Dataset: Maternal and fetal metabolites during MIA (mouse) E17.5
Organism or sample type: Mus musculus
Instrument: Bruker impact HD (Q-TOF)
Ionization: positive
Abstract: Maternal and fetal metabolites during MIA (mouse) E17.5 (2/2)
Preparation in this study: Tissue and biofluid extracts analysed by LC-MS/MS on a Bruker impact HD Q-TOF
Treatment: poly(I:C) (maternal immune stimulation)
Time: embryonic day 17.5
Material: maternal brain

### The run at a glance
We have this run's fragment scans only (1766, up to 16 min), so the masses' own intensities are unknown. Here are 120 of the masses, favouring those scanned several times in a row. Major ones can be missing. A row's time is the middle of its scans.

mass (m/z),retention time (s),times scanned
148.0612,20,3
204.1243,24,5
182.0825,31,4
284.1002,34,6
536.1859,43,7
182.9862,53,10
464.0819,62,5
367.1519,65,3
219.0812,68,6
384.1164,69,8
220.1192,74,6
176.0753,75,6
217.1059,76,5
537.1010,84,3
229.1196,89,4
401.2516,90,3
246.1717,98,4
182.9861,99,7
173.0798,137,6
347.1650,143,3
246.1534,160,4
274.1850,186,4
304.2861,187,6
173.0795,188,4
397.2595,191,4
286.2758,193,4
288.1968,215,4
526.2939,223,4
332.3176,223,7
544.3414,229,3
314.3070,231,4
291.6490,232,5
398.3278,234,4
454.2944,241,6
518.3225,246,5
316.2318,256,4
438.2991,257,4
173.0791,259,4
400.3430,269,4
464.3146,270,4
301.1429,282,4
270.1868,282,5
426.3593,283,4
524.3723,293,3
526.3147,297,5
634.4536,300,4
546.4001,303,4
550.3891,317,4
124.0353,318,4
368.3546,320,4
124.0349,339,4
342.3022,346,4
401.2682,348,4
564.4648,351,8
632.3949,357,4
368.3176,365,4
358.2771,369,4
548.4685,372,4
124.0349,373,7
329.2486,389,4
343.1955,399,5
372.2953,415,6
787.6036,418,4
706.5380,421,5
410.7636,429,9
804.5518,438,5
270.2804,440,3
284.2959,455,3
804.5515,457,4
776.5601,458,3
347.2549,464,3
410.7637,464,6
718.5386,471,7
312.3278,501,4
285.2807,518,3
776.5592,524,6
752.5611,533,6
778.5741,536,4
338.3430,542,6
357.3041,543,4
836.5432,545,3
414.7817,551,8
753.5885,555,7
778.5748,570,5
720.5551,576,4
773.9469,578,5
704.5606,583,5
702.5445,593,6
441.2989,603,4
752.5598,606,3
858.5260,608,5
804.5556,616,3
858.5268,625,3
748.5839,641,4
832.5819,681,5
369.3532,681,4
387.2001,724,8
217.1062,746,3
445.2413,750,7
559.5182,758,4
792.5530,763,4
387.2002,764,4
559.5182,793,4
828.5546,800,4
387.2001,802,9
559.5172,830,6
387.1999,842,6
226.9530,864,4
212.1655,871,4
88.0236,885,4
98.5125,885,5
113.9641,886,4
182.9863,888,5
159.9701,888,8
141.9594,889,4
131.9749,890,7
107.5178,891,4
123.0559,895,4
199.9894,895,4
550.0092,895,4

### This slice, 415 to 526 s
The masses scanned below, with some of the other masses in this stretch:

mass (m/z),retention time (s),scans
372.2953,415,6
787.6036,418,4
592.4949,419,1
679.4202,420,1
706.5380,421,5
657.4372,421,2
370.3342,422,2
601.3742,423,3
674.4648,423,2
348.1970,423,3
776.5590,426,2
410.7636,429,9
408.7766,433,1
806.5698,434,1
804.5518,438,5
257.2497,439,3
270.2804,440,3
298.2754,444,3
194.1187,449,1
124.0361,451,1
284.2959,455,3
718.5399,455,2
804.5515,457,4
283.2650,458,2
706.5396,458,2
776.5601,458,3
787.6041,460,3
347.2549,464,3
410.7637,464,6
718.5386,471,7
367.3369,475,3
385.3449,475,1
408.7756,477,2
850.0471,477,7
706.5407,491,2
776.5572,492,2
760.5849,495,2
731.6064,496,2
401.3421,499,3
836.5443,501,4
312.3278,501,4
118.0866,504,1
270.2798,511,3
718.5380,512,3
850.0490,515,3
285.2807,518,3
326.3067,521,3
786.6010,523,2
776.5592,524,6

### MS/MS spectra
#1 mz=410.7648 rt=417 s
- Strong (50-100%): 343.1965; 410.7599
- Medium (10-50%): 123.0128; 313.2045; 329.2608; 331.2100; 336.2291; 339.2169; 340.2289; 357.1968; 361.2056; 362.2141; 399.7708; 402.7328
Unknown.

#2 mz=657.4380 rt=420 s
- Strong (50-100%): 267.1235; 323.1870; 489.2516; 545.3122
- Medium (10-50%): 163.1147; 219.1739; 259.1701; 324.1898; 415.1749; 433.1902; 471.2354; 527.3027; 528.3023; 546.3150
[M+H]+ of C39H60O8; a weak lead is CC(C)(C)c1cc(CCC(=O)OCC(CO)(CO)COC(=O)CCc2cc(C(C)(C)C)c(O)c(C(C)(C)C)c2)cc(C(C)(C)C)c1O or something close to it. Likely class: Benzene and substituted derivatives.
Peak assignments: 219.1739 C15H23O+; 259.1701 C17H23O2+; 267.1235 C14H19O5+; 323.1870 C18H27O5+; 415.1749 C23H27O7+; 489.2516 C27H37O8+; 527.3027 C31H43O7+; 545.3122 C31H45O8+
Structure candidates for C39H60O8 [M+H]+, most likely first: CC(C)(C)c1cc(CCC(=O)OCC(CO)(CO)COC(=O)CCc2cc(C(C)(C)C)c(O)c(C(C)(C)C)c2)cc(C(C)(C)C)c1O: 36%; CC(C)(C)c1cc(CCC(=O)OCC(C)(COC(=O)CCc2cc(C(C)(C)C)c(O)c(C(C)(C)C)c2)C(O)O)cc(C(C)(C)C)c1O: 4%; something else: 60%

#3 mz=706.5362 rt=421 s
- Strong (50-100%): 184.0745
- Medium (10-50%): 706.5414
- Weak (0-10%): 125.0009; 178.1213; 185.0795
PC 30:0, C38H76NO8P, [M+H]+; phosphatidylcholine by its class-specific fragments. Only the total of carbons and double bonds is known.
Peak assignments: 184.0745 C5H15NO4P+; 706.5414 C38H77NO8P+ precursor

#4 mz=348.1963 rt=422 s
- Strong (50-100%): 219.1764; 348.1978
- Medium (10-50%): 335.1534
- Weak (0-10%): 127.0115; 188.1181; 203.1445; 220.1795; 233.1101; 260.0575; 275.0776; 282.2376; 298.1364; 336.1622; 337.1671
Tentative composition C23H26NO2+.

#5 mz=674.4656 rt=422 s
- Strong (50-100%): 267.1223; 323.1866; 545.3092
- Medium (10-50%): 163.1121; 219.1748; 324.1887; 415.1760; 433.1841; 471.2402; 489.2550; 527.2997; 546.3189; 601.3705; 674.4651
Appears at about the same time as scan 2, and together they fit one molecule, C39H60O8, as [M+H]+ there and [M+NH4]+ here. Likely CC(C)(C)c1cc(CCC(=O)OCC(CO)(CO)COC(=O)CCc2cc(C(C)(C)C)c(O)c(C(C)(C)C)c2)cc(C(C)(C)C)c1O (C39H60O8, [M+NH4]+). Likely class: Benzene and substituted derivatives.
Peak assignments: 163.1121 C11H15O+; 219.1748 C15H23O+; 267.1223 C14H19O5+; 323.1866 C18H27O5+; 433.1841 C23H29O8+; 545.3092 C31H45O8+; 546.3189 C31H46O8+•; 674.4651 C39H64NO8+ precursor
Structure candidates for C39H60O8 [M+NH4]+, most likely first: CC(C)(C)c1cc(CCC(=O)OCC(CO)(CO)COC(=O)CCc2cc(C(C)(C)C)c(O)c(C(C)(C)C)c2)cc(C(C)(C)C)c1O: 71%; something else: 29%

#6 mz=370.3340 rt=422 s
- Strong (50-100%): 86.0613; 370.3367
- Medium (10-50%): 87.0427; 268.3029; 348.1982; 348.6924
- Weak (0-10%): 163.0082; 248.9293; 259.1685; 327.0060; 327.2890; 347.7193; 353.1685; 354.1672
No confident match or formula.

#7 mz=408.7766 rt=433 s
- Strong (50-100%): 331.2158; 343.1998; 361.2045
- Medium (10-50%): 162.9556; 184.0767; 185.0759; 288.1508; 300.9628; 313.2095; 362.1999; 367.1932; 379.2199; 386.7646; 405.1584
Unknown.

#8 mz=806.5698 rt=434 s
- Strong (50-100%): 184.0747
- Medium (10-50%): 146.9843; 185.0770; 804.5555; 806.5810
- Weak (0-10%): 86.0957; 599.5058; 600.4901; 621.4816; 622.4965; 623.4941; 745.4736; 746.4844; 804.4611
Ion C46H81NO8P+, likely [M+H]+ of C46H80NO8P; structure open. Likely class: Glycerophospholipids.
Peak assignments: 86.0957 C5H12N+; 146.9843 C4H4O4P+; 184.0747 C5H15NO4P+; 599.5058 C39H67O4+

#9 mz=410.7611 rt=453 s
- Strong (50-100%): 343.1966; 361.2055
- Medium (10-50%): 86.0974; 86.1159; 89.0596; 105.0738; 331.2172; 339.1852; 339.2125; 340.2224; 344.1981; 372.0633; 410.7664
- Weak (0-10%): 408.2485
Low-mass fragments fit 89.0596 C4H9O2+, 86.0974 C5H12N+.

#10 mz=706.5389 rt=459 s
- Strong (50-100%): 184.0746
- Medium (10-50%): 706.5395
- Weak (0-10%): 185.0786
Level 3: PC 30:0 | C38H76NO8P | [M+H]+. Sum composition; the individual chains are not resolved.
Peak assignments: 184.0746 C5H15NO4P+; 706.5395 C38H77NO8P+ precursor

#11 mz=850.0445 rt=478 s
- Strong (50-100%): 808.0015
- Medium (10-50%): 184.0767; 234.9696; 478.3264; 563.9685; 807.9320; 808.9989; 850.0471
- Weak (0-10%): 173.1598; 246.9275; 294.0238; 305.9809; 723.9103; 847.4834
Losses from the precursor: C3H6 to 808.0015.

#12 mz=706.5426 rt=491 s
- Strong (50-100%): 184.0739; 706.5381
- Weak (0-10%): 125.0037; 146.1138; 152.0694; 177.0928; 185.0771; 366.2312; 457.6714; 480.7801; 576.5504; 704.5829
Level 3: PC 30:0 | C38H76NO8P | [M+H]+. Sum composition; the individual chains are not resolved.
Peak assignments: 184.0739 C5H15NO4P+; 706.5381 C38H77NO8P+ precursor

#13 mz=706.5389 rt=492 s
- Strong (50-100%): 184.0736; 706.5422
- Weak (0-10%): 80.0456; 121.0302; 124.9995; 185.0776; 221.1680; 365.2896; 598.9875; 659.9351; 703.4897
Level 3: PC 30:0 | C38H76NO8P | [M+H]+. Sum composition; the individual chains are not resolved.
Peak assignments: 124.9995 C2H6O4P+; 184.0736 C5H15NO4P+; 706.5422 C38H77NO8P+ precursor

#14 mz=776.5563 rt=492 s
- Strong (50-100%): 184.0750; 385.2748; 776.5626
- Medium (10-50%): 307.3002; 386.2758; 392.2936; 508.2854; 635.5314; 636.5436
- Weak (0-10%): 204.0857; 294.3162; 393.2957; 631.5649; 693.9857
The ion is C45H79NO7P+. Likely class: Glycerophospholipids.
Peak assignments: 184.0750 C12H10NO+; 294.3162 C20H40N+; 307.3002 C21H39O+; 385.2748 C25H37O3+; 508.2854 C27H43NO6P+; 631.5649 C41H75O4+; 776.5626 C45H79NO7P+ precursor

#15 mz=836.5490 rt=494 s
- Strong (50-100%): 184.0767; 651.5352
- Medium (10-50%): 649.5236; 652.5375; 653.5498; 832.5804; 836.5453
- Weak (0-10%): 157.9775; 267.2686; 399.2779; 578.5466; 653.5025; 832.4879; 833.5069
PS 40:6, C46H78NO10P, [M+H]+; phosphatidylserine by its class-specific fragments.
Peak assignments: 184.0767 C12H10NO+; 267.2686 C18H35O+; 653.5498 C43H73O4+; 836.5453 C46H79NO10P+ precursor

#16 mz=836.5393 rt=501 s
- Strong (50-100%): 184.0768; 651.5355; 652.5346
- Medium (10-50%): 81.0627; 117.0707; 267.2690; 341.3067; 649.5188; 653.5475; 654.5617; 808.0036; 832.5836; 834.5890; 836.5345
Tentative composition C44H80NNaO10P+.
Peak assignments: 117.0707 C9H9+; 184.0768 C12H10NO+; 267.2690 C18H35O+; 341.3067 C21H41O3+; 836.5345 C44H80NNaO10P+ precursor

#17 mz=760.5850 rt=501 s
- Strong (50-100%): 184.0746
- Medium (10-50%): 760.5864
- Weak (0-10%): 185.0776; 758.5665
Lipid: PC 34:1 (C42H82NO8P, [M+H]+).
Peak assignments: 184.0746 C5H15NO4P+; 760.5864 C42H83NO8P+ precursor

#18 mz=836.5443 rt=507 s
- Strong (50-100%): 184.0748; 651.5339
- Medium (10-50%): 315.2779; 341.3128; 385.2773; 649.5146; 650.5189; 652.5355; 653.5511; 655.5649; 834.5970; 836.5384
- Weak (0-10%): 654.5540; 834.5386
Fragments are those of a phosphatidylserine. Mass fits PS 40:6, C46H78NO10P, as [M+H]+. Only the total of carbons and double bonds is known.
Peak assignments: 653.5511 C43H73O4+; 655.5649 C43H75O4+; 836.5384 C46H79NO10P+ precursor

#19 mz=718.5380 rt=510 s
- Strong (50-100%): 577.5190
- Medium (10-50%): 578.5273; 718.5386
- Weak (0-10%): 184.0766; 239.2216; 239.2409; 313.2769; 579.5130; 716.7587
The ion is C39H77NO8P+. Likely class: Glycerophospholipids.
Peak assignments: 184.0766 C12H10NO+; 577.5190 C37H69O4+; 578.5273 C33H73NO4P+; 579.5130 C33H72O5P+; 718.5386 C39H77NO8P+ precursor

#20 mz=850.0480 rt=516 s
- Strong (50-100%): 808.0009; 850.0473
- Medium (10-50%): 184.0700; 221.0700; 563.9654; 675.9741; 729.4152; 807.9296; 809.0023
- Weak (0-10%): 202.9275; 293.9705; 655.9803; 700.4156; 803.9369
Losses from the precursor: C3H6 to 808.0009.

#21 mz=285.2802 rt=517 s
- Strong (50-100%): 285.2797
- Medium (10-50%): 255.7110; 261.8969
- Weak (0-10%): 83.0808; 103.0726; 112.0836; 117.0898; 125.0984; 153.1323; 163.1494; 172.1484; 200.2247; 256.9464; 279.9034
Tentative composition C18H37O2+. A better scan would help confirm this.

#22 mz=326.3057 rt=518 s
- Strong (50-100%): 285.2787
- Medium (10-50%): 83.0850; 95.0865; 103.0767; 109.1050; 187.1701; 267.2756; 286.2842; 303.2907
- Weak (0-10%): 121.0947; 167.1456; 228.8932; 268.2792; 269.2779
The ion is C20H40NO2+.
Peak assignments: 83.0850 C6H11+; 95.0865 C7H11+; 187.1701 C11H23O2+; 285.2787 C18H37O2+ (C2H3N lost)

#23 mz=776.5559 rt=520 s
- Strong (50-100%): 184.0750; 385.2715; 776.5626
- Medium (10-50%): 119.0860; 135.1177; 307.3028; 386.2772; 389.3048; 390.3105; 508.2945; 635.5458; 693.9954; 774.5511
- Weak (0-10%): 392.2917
Tentative composition C45H79NO7P+. Likely class: Glycerophospholipids.
Peak assignments: 119.0860 C9H11+; 135.1177 C10H15+; 184.0750 C12H10NO+; 385.2715 C18H42O6P+; 389.3048 C25H41O3+; 392.2917 C20H43NO4P+; 508.2945 C28H45O6P+•; 776.5626 C45H79NO7P+ precursor

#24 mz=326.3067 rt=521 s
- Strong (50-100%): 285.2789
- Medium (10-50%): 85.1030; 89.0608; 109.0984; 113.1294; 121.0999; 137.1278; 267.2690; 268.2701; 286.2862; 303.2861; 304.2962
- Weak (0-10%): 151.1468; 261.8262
The ion is C20H40NO2+.
Peak assignments: 267.2690 C18H35O+ (C2H5NO lost); 285.2789 C18H37O2+ (C2H3N lost)

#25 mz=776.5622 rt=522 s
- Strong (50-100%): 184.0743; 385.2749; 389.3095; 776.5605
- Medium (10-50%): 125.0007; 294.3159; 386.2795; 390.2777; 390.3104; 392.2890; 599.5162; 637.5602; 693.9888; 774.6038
The ion is C45H79NO7P+. Likely class: Glycerophospholipids.
Peak assignments: 125.0007 C2H6O4P+; 184.0743 C5H15NO4P+; 294.3159 C20H40N+; 385.2749 C25H37O3+; 389.3095 C28H39N+•; 637.5602 C43H73O3+; 776.5605 C45H79NO7P+ precursor

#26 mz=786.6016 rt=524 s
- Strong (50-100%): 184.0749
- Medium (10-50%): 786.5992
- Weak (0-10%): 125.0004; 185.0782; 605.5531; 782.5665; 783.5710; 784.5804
[M+H]+ of PC 36:2, C44H84NO8P (rule-based lipid annotation).
Peak assignments: 125.0004 C2H6O4P+; 605.5531 C39H73O4+; 786.5992 C44H85NO8P+ precursor

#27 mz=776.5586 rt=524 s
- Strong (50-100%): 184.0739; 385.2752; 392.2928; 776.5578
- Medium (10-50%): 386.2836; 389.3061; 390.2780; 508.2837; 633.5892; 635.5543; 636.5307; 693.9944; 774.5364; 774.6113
The ion is C45H79NO7P+. Likely class: Glycerophospholipids.
Peak assignments: 184.0739 C5H15NO4P+; 385.2752 C25H37O3+; 389.3061 C25H41O3+; 392.2928 C20H43NO4P+; 508.2837 C27H43NO6P+; 633.5892 C44H75NO+•; 635.5543 C40H76O3P+; 776.5578 C45H79NO7P+ precursor

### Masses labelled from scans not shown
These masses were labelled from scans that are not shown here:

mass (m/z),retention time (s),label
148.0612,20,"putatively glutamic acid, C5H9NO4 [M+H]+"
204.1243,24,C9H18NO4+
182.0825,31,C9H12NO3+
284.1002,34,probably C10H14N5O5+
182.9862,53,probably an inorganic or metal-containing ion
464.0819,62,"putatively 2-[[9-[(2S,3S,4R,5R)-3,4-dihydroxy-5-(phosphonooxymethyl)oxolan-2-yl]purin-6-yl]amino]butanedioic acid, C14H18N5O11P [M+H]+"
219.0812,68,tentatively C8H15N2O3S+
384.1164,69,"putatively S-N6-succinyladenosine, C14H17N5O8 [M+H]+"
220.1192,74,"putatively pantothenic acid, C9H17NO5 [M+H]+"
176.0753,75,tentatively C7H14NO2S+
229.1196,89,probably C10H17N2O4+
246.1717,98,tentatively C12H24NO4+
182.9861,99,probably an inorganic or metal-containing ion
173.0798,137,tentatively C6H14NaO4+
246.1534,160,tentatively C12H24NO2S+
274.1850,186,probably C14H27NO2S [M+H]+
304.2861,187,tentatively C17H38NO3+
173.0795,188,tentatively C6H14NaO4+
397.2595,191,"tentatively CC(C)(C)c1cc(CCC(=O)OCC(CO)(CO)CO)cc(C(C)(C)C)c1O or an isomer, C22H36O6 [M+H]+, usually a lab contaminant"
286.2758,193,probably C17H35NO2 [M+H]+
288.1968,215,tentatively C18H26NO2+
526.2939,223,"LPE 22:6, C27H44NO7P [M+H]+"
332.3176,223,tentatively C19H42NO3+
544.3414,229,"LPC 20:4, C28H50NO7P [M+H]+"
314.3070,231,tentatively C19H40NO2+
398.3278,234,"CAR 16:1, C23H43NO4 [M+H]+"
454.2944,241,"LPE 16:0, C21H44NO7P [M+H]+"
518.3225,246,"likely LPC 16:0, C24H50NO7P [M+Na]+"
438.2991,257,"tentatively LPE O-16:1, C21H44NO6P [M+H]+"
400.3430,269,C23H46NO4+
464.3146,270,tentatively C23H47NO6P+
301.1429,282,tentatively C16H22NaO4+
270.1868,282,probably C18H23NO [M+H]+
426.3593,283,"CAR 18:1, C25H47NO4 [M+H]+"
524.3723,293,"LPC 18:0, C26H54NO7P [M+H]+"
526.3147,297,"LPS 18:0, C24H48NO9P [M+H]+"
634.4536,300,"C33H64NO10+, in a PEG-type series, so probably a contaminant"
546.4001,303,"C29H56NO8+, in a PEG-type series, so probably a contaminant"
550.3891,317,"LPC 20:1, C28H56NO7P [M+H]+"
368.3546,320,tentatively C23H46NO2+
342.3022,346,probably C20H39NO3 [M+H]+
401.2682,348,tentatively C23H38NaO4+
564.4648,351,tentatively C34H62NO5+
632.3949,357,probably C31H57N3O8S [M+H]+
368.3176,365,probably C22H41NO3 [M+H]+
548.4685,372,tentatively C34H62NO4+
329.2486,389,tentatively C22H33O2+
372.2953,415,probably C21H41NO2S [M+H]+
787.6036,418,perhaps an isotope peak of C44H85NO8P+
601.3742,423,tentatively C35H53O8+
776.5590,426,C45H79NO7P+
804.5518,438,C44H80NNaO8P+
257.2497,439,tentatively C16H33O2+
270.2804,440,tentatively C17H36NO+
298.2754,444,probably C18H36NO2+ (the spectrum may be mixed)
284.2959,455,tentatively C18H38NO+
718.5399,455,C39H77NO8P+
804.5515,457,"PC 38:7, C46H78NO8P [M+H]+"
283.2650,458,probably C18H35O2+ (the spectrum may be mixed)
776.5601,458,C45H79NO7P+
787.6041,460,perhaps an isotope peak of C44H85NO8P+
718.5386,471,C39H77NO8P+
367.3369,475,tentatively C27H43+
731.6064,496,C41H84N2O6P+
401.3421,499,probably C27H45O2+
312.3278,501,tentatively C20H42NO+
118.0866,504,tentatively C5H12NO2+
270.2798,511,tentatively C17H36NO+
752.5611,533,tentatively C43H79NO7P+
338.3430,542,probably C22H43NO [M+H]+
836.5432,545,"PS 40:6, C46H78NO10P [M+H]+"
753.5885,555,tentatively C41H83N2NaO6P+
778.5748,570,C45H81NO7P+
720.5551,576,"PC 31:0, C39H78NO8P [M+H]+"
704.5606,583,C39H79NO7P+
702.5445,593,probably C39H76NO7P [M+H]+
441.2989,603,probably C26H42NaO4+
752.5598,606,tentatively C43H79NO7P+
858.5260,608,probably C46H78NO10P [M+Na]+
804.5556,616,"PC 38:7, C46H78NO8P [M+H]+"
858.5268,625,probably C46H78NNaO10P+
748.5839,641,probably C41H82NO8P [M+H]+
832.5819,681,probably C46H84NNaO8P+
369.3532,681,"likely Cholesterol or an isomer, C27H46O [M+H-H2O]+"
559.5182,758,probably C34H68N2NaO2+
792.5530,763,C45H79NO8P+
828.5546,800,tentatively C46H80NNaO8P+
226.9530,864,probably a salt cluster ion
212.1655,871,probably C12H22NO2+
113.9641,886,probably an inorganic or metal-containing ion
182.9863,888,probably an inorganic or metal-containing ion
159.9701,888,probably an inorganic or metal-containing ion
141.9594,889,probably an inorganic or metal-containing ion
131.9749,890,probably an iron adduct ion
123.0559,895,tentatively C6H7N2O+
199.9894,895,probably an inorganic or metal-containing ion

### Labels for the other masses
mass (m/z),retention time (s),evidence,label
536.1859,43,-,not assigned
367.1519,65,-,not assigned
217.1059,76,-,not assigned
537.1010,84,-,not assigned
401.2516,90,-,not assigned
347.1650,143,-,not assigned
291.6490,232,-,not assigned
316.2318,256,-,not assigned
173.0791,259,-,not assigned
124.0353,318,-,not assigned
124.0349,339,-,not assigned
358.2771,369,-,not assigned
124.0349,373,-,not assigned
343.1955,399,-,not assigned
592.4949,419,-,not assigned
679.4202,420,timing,"probably [M+Na]+ of the molecule that gives 674.4648 (C39H60O8), usually a lab contaminant"
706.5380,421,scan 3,"PC 30:0, C38H76NO8P [M+H]+"
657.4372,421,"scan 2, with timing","probably [M+H]+ of the molecule that gives 674.4648 (C39H60O8), usually a lab contaminant"
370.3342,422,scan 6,not assigned
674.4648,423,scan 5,"likely CC(C)(C)c1cc(CCC(=O)OCC(CO)(CO)COC(=O)CCc2cc(C(C)(C)C)c(O)c(C(C)(C)C)c2)cc(C(C)(C)C)c1O, C39H60O8 [M+NH4]+, usually a lab contaminant"
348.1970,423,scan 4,tentatively C23H26NO2+
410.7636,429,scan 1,not assigned
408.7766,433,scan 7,not assigned
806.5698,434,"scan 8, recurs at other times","probably C46H80NO8P [M+H]+ (perhaps background, or a peak's tail)"
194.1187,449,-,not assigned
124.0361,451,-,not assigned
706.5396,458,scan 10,"PC 30:0, C38H76NO8P [M+H]+"
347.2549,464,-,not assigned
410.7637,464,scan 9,not assigned
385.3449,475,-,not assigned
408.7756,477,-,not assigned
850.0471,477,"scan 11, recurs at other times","not assigned (perhaps background, or a peak's tail)"
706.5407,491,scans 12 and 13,"PC 30:0, C38H76NO8P [M+H]+"
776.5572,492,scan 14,C45H79NO7P+
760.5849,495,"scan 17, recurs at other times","PC 34:1, C42H82NO8P [M+H]+ (perhaps background, or a peak's tail)"
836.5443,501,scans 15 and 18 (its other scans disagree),"PS 40:6, C46H78NO10P [M+H]+"
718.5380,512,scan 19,C39H77NO8P+
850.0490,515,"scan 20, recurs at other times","not assigned (perhaps background, or a peak's tail)"
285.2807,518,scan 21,tentatively C18H37O2+
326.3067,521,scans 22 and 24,C20H40NO2+
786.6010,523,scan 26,"PC 36:2, C44H84NO8P [M+H]+"
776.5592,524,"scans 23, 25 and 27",tentatively C45H79NO7P+
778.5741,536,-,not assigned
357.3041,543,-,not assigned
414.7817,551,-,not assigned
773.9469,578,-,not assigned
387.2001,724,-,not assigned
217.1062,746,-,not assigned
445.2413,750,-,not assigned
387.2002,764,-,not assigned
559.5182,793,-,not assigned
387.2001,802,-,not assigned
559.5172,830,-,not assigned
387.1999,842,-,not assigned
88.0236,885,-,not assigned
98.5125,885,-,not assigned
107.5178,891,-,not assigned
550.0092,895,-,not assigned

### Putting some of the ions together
- At 423 s, 3 masses probably come from one molecule, likely CC(C)(C)c1cc(CCC(=O)OCC(CO)(CO)COC(=O)CCc2cc(C(C)(C)C)c(O)c(C(C)(C)C)c2)cc(C(C)(C)C)c1O (C39H60O8), usually a lab contaminant: 674.4648 [M+NH4]+, 657.4372 [M+H]+ and 679.4202 [M+Na]+.